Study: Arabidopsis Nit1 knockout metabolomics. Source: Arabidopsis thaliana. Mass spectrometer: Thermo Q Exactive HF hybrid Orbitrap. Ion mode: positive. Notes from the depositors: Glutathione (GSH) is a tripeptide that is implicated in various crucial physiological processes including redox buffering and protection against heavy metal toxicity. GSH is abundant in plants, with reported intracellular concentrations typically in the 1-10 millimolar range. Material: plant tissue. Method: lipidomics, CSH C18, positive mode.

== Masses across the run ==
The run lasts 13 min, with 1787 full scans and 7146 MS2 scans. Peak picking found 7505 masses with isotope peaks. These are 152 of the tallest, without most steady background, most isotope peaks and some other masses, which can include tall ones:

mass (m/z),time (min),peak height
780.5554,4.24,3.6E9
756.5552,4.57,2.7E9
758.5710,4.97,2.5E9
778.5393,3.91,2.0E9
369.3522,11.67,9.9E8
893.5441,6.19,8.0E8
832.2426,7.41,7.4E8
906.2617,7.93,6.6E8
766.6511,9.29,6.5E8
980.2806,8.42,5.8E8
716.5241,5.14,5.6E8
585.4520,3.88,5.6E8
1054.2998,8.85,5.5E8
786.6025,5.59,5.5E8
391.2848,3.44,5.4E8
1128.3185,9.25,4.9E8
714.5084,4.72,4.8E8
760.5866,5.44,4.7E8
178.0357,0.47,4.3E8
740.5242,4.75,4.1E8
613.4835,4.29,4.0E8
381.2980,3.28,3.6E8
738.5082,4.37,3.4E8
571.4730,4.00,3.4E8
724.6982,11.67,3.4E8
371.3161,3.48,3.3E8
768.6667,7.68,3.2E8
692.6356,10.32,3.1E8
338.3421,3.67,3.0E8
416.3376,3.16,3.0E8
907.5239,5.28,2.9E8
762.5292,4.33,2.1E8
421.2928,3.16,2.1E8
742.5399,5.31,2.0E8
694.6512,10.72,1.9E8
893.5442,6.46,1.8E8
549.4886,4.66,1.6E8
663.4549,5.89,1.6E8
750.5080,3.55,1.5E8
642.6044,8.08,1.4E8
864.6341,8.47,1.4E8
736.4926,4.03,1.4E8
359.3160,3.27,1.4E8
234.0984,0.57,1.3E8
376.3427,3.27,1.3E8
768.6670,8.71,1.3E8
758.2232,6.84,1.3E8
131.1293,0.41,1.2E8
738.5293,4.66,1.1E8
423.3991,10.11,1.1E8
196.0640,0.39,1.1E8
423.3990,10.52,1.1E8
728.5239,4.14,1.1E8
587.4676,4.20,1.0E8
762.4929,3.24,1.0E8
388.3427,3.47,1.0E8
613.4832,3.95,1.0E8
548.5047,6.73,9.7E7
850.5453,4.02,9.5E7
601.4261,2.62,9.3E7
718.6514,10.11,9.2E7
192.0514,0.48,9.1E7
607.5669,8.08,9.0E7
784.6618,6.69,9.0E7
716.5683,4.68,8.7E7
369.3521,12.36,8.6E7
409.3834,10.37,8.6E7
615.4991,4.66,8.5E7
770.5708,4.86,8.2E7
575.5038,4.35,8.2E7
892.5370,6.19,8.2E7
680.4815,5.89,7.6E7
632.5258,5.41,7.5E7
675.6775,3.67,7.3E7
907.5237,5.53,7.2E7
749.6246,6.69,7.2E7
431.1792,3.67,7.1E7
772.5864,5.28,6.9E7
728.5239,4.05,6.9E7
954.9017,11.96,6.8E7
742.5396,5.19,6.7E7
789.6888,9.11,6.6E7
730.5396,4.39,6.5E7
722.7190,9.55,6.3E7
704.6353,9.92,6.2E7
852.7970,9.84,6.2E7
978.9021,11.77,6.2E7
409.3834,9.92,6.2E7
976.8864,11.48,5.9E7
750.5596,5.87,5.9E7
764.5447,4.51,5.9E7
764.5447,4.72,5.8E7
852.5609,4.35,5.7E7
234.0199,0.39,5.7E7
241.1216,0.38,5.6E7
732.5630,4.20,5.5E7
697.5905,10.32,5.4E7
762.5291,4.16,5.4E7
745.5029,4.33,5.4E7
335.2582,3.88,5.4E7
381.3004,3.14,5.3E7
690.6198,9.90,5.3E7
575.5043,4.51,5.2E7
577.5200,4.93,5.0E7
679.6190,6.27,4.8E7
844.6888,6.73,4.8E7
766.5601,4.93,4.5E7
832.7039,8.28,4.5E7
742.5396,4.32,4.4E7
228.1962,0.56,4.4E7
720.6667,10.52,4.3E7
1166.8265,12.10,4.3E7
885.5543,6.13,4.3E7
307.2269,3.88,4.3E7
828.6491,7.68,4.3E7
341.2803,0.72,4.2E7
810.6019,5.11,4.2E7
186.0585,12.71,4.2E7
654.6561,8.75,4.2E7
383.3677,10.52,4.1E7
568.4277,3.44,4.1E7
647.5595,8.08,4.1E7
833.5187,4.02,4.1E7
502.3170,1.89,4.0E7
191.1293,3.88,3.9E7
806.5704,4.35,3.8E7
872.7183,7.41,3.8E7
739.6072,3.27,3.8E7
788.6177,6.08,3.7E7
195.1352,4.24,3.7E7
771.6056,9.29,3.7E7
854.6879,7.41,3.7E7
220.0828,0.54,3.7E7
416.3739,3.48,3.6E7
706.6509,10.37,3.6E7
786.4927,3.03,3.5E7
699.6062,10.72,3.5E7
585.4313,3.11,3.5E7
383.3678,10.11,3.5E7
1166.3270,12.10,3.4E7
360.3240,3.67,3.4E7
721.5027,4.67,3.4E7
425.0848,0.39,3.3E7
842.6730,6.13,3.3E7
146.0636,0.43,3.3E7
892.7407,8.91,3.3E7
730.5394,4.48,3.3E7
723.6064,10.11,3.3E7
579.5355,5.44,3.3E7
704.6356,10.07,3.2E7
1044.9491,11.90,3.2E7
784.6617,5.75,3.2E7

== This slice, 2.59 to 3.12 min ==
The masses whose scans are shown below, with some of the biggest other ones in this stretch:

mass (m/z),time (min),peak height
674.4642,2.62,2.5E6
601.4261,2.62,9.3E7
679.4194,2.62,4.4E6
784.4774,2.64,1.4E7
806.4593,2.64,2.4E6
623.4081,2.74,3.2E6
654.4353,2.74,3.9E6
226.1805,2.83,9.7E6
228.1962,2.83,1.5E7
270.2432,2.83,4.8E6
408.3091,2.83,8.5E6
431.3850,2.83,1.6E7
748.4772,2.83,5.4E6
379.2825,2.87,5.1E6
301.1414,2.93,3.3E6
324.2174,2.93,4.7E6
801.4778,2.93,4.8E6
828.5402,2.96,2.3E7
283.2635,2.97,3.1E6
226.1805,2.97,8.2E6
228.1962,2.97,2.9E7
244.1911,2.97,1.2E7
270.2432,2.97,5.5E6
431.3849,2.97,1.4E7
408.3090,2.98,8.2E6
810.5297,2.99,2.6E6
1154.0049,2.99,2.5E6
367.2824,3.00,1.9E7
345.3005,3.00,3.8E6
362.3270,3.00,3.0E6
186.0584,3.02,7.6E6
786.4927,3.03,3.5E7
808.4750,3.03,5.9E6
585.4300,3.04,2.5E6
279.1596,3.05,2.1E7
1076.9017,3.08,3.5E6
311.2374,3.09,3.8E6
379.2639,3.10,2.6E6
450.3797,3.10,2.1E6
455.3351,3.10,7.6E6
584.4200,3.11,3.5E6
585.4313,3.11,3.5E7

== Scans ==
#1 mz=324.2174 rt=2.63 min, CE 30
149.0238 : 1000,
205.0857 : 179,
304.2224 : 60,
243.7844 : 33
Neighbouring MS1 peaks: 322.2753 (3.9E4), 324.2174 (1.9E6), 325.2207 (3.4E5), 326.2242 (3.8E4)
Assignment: Likely formula C18H26O4 ([M+NH4]+, ion C18H30NO4+). Confidence 0.96.
Candidates for C18H26O4 [M+NH4]+, with the chance of each:
1-O-butyl 2-O-hexyl benzene-1,2-dicarboxylate, CCCCCCOC(=O)c1ccccc1C(=O)OCCCC: 13%
other: 87%
Annotated peaks:
149.0238 C8H5O3+

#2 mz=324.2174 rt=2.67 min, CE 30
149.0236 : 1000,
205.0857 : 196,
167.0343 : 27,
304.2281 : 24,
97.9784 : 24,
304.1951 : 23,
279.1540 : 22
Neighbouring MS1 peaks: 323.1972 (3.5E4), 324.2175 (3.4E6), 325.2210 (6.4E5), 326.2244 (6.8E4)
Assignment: Likely formula C18H26O4 ([M+NH4]+, ion C18H30NO4+). Confidence 0.98. Class: Benzene and substituted derivatives.
Candidates for C18H26O4 [M+NH4]+, with the chance of each:
1-O-butyl 2-O-hexyl benzene-1,2-dicarboxylate, CCCCCCOC(=O)c1ccccc1C(=O)OCCCC: 18%
other: 82%
Annotated peaks:
149.0236 C8H5O3+

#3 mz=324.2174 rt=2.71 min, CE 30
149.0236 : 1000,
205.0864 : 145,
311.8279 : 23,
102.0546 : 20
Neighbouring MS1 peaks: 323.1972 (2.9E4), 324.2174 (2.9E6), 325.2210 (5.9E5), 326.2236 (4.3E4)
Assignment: Tentatively Dipentyl phthalate, CCCCCOC(=O)c1ccccc1C(=O)OCCCCC or a related isomer (C18H26O4, [M+NH4]+). Confidence 0.52. Class: Benzene and substituted derivatives.
Candidates for C18H26O4 [M+NH4]+, with the chance of each:
Dipentyl phthalate, CCCCCOC(=O)c1ccccc1C(=O)OCCCCC: 10%
other: 90%
Annotated peaks:
149.0236 C8H5O3+

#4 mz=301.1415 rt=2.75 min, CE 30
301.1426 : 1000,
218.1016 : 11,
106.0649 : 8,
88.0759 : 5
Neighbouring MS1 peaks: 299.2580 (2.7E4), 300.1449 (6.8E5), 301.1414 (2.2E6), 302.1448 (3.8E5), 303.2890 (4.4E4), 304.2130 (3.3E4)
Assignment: Composition C16H22NaO4+; not identified further. This ion alone may not settle the call.

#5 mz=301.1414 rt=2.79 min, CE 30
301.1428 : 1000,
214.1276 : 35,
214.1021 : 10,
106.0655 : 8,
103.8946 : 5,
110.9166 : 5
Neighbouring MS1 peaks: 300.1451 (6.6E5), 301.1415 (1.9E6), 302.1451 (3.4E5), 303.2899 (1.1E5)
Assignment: Composition C16H22NaO4+; not identified further. This ion alone may not settle the call.

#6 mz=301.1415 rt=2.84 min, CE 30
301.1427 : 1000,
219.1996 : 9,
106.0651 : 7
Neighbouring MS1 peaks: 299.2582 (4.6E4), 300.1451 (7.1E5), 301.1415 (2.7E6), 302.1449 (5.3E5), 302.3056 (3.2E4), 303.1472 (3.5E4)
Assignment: Composition C16H22NaO4+; not identified further. This ion alone may not settle the call.

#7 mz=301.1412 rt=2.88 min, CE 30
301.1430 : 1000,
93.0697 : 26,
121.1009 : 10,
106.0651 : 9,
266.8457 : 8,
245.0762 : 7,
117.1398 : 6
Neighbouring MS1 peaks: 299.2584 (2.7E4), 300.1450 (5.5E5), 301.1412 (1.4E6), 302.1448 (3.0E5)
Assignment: Tentatively Dibutyl phthalate, CCCCOC(=O)c1ccccc1C(=O)OCCCC or a related isomer (C16H22O4, [M+Na]+). Confidence 0.58. Class: Benzene and substituted derivatives. This ion alone may not settle the call.
Annotated peaks:
93.0697 C7H9+
301.1430 C16H22NaO4+ (precursor)

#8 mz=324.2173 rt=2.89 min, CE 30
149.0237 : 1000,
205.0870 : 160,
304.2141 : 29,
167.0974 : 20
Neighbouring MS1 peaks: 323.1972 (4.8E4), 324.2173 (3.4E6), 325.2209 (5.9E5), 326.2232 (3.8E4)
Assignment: Likely formula C18H26O4 ([M+NH4]+, ion C18H30NO4+). Confidence 0.96. Class: Benzene and substituted derivatives.
Candidates for C18H26O4 [M+NH4]+, with the chance of each:
1-O-butyl 2-O-hexyl benzene-1,2-dicarboxylate, CCCCCCOC(=O)c1ccccc1C(=O)OCCCC: 13%
other: 87%
Annotated peaks:
149.0237 C8H5O3+

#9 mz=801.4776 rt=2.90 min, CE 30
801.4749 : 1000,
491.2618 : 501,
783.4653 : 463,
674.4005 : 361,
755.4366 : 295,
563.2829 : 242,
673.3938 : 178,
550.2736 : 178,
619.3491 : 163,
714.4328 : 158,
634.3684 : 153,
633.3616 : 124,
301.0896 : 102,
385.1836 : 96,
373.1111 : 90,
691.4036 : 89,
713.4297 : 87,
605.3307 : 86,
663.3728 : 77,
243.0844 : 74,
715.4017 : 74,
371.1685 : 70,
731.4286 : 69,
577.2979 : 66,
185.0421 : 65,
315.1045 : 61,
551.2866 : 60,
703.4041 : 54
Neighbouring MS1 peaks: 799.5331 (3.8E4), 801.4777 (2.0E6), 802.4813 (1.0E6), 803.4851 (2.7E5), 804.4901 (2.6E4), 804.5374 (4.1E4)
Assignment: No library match. No confident formula. Mass differences fit C2H6O to 755.4366.

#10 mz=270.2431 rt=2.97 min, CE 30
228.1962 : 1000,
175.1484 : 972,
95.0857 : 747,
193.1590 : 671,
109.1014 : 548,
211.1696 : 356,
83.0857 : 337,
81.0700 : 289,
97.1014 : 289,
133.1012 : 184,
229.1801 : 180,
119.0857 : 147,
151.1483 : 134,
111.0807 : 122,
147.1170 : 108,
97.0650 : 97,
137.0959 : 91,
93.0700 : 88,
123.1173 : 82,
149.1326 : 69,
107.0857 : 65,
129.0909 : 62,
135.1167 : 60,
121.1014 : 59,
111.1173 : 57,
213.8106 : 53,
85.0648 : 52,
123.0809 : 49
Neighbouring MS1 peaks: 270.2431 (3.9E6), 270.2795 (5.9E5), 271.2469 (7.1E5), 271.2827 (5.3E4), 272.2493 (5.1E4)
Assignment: Composition C16H32NO2+; not identified further. Confidence 0.99.
Annotated peaks:
81.0700 C6H9+
83.0857 C6H11+
85.0648 C5H9O+
93.0700 C7H9+
95.0857 C7H11+
97.0650 C6H9O+
97.1014 C7H13+
107.0857 C8H11+
109.1014 C8H13+
111.0807 C7H11O+
111.1173 C8H15+
119.0857 C9H11+
123.0809 C8H11O+
123.1173 C9H15+
129.0909 C7H13O2+
133.1012 C10H13+
135.1167 C10H15+
137.0959 C9H13O+
147.1170 C11H15+
151.1483 C11H19+
175.1484 C13H19+
193.1590 C13H21O+
211.1696 C13H23O2+ (C3H9N lost)
228.1962 C13H26NO2+ (C3H6 lost)

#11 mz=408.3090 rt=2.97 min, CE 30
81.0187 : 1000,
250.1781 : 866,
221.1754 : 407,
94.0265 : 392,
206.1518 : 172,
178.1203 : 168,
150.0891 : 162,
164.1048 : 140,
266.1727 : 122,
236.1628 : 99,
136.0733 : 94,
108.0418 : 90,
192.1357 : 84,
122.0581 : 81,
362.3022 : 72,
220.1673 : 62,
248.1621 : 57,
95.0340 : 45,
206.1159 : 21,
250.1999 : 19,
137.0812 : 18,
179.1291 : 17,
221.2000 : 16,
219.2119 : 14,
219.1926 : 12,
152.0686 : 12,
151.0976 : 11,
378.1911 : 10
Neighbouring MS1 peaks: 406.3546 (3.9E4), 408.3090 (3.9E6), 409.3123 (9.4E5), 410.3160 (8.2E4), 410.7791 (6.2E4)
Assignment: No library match. Formula candidates: C22H43NNaO4+ 0.09.

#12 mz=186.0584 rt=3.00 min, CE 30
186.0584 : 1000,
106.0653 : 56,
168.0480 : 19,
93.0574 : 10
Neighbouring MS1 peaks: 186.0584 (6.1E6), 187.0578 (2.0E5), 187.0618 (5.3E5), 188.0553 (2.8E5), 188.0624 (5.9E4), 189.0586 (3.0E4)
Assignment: Tentative composition C8H12NO2S+. The call may need more than this one scan. Confidence 0.81.
Annotated peaks:
93.0574 C6H7N+•
106.0653 C7H8N+ (CH4O2S lost)
168.0480 C8H10NOS+ (H2O lost)
186.0584 C8H12NO2S+ (precursor)

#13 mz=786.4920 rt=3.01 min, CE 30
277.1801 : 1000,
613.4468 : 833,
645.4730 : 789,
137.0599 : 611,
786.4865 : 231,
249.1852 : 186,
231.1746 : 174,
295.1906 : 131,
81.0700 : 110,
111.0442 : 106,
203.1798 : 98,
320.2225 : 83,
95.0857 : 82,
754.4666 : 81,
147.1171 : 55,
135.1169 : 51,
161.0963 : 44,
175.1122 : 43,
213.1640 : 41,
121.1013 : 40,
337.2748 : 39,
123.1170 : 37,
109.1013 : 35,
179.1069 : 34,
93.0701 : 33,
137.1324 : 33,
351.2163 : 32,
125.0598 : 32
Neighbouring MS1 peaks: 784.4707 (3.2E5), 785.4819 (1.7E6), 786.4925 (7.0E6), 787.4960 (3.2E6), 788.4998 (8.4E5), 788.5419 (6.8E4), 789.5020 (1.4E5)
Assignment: Composition C41H73NO11P+; not identified further. Confidence 0.93. Class: Glycerophospholipids. This ion alone may not settle the call.
Annotated peaks:
81.0700 C6H9+
95.0857 C7H11+
111.0442 C6H7O2+
135.1169 C10H15+
137.0599 C8H9O2+
147.1171 C11H15+
161.0963 C11H13O+
175.1122 C12H15O+
203.1798 C15H23+
213.1640 C16H21+
231.1746 C16H23O+
249.1852 C16H25O2+
277.1801 C17H25O3+
295.1906 C17H27O4+
320.2225 C19H30NO3+
613.4468 C38H61O6+
645.4730 C39H65O7+
754.4666 C40H69NO10P+ (CH4O lost)
786.4865 C41H73NO11P+ (precursor)

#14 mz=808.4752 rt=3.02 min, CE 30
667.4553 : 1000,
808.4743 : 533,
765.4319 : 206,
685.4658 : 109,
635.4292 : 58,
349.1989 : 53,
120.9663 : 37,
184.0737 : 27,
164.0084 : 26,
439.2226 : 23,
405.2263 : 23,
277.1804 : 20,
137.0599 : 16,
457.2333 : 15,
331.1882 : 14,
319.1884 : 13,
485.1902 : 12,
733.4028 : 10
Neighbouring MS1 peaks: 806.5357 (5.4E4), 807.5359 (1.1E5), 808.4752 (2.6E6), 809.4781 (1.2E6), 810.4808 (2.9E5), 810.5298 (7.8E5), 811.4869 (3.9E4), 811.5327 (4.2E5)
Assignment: Likely the lipid PE 36:5;O3 (C41H72NO11P, [M+Na]+). Confidence 0.75.
Annotated peaks:
349.1989 C18H30NaO5+
667.4553 C39H64NaO7+
765.4319 C39H67NaO11P+ (C2H5N lost)
808.4743 C41H72NNaO11P+ (precursor)

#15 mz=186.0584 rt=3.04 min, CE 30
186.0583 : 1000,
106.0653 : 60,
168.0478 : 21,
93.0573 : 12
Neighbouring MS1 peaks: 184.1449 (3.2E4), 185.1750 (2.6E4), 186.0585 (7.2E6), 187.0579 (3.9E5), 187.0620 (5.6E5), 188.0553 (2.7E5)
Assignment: Tentative composition C8H12NO2S+. The call may need more than this one scan. Confidence 0.81.
Annotated peaks:
93.0573 C6H7N+•
106.0653 C7H8N+ (CH4O2S lost)
168.0478 C8H10NOS+ (H2O lost)
186.0583 C8H12NO2S+ (precursor)

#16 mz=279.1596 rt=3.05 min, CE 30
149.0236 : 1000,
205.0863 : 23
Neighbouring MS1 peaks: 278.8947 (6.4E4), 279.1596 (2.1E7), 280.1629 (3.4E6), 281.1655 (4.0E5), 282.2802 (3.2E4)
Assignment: Tentatively Dibutyl phthalate, CCCCOC(=O)c1ccccc1C(=O)OCCCC or a related isomer (C16H22O4, [M+H]+). Confidence 0.63. Class: Benzene and substituted derivatives.
Candidates for C16H22O4 [M+H]+, with the chance of each:
Dibutyl phthalate, CCCCOC(=O)c1ccccc1C(=O)OCCCC: 48%
Diisobutyl phthalate, CC(C)COC(=O)c1ccccc1C(=O)OCC(C)C: 7%
Octyl hydrogen phthalate, CCCCCCCCOC(=O)c1ccccc1C(=O)O: 6%
other: 39%
Annotated peaks:
149.0236 C8H5O3+

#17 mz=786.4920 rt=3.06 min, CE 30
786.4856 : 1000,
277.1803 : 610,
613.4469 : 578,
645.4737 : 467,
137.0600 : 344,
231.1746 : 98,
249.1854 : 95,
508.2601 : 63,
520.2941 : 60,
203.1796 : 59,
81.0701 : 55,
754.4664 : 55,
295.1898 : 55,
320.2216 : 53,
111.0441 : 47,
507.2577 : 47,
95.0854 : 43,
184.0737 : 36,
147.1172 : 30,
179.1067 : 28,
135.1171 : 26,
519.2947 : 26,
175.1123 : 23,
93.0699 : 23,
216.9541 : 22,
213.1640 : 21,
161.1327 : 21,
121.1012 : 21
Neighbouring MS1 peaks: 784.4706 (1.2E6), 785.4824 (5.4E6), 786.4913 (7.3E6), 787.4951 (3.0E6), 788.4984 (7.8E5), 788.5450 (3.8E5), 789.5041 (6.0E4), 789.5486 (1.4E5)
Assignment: Comes out with scan 14, and the two masses fit one molecule, C41H72NO11P, as [M+Na]+ there and [M+H]+ here. Going by this scan only: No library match. No confident formula. Mass differences fit C2H8NO4P to 645.4737. Fragments with one fitting formula: 137.0600 C8H9O2+, 111.0441 C6H7O2+, 95.0854 C7H11+, 81.0701 C6H9+.

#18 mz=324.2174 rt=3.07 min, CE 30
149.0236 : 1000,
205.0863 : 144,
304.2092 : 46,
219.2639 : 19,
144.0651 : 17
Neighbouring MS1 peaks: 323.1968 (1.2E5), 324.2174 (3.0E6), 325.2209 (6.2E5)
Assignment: Likely formula C18H26O4 ([M+NH4]+, ion C18H30NO4+). Confidence 0.83. Class: Benzene and substituted derivatives.
Candidates for C18H26O4 [M+NH4]+, with the chance of each:
1-O-butyl 2-O-hexyl benzene-1,2-dicarboxylate, CCCCCCOC(=O)c1ccccc1C(=O)OCCCC: 12%
other: 88%
Annotated peaks:
149.0236 C8H5O3+

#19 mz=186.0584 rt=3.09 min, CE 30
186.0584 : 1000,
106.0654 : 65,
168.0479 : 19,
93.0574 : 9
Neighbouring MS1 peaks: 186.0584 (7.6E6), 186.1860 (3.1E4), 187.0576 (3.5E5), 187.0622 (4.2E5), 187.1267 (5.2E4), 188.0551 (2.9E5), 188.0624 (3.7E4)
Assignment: Tentative composition C8H12NO2S+. The call may need more than this one scan. Confidence 0.81.
Annotated peaks:
93.0574 C6H7N+•
106.0654 C7H8N+ (CH4O2S lost)
168.0479 C8H10NOS+ (H2O lost)
186.0584 C8H12NO2S+ (precursor)

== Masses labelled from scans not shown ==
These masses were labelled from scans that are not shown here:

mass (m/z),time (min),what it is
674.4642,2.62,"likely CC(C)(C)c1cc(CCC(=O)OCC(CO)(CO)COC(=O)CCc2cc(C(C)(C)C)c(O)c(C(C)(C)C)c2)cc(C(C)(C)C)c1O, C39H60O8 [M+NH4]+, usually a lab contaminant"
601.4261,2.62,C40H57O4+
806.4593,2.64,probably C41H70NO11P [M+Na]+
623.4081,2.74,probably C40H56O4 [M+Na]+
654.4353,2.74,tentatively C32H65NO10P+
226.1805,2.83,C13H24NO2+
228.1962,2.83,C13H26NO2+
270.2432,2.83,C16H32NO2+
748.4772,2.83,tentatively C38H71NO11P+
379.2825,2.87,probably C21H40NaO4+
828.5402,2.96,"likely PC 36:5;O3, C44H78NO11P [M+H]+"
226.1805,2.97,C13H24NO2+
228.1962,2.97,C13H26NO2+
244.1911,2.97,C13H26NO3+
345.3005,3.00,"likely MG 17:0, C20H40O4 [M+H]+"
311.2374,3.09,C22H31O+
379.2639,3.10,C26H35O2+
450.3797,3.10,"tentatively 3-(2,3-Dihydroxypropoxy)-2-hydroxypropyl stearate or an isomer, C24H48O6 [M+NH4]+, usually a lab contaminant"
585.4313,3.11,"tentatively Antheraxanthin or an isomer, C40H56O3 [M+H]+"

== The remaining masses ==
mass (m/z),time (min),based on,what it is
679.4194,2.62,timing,"probably [M+Na]+ of the molecule that gives 674.4642 (C39H60O8), usually a lab contaminant"
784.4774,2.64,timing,probably [M+H]+ of the molecule that gives 806.4593 (C41H70NO11P)
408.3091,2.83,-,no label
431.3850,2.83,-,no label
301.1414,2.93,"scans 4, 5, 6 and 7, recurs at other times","tentatively Dibutyl phthalate or an isomer, C16H22O4 [M+Na]+, usually a lab contaminant (perhaps background, or a peak's tail)"
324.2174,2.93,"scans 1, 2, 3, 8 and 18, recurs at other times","tentatively Dipentyl phthalate or an isomer, C18H26O4 [M+NH4]+, usually a lab contaminant (perhaps background, or a peak's tail)"
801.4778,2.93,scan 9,no label
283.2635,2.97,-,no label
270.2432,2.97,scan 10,C16H32NO2+
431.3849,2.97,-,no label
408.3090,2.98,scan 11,no label
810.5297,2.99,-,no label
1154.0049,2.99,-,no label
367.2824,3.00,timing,probably [M+Na]+ of the molecule that gives 345.3005 (likely MG 17:0)
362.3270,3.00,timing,probably [M+NH4]+ of the molecule that gives 345.3005 (likely MG 17:0)
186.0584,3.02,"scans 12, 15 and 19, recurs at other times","tentatively C8H12NO2S+ (perhaps background, or a peak's tail)"
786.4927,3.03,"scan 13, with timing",probably [M+H]+ of the molecule that gives 808.4750 (likely PE 36:5;O3)
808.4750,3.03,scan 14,"likely PE 36:5;O3, C41H72NO11P [M+Na]+"
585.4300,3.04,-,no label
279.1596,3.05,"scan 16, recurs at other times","tentatively Dibutyl phthalate or an isomer, C16H22O4 [M+H]+, usually a lab contaminant (perhaps background, or a peak's tail)"
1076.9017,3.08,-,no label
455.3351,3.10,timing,"probably [M+Na]+ of the molecule that gives 450.3797 (C24H48O6), usually a lab contaminant"
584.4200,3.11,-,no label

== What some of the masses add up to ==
- At 2.62 min, 2 masses probably come from one molecule, likely CC(C)(C)c1cc(CCC(=O)OCC(CO)(CO)COC(=O)CCc2cc(C(C)(C)C)c(O)c(C(C)(C)C)c2)cc(C(C)(C)C)c1O (C39H60O8), usually a lab contaminant: 674.4642 [M+NH4]+ and 679.4194 [M+Na]+.
- At 2.64 min, 2 masses probably come from one molecule, C41H70NO11P: 806.4593 [M+Na]+ and 784.4774 [M+H]+.
- At 3.00 min, 3 masses probably come from one molecule, likely MG 17:0 (C20H40O4): 345.3005 [M+H]+, 367.2824 [M+Na]+ and 362.3270 [M+NH4]+.
- At 3.03 min, 2 masses probably come from one molecule, likely PE 36:5;O3 (C41H72NO11P): 808.4750 [M+Na]+ and 786.4927 [M+H]+.
- At 3.10 min, 2 masses probably come from one molecule, tentatively 3-(2,3-Dihydroxypropoxy)-2-hydroxypropyl stearate or an isomer (C24H48O6), usually a lab contaminant: 450.3797 [M+NH4]+ and 455.3351 [M+Na]+.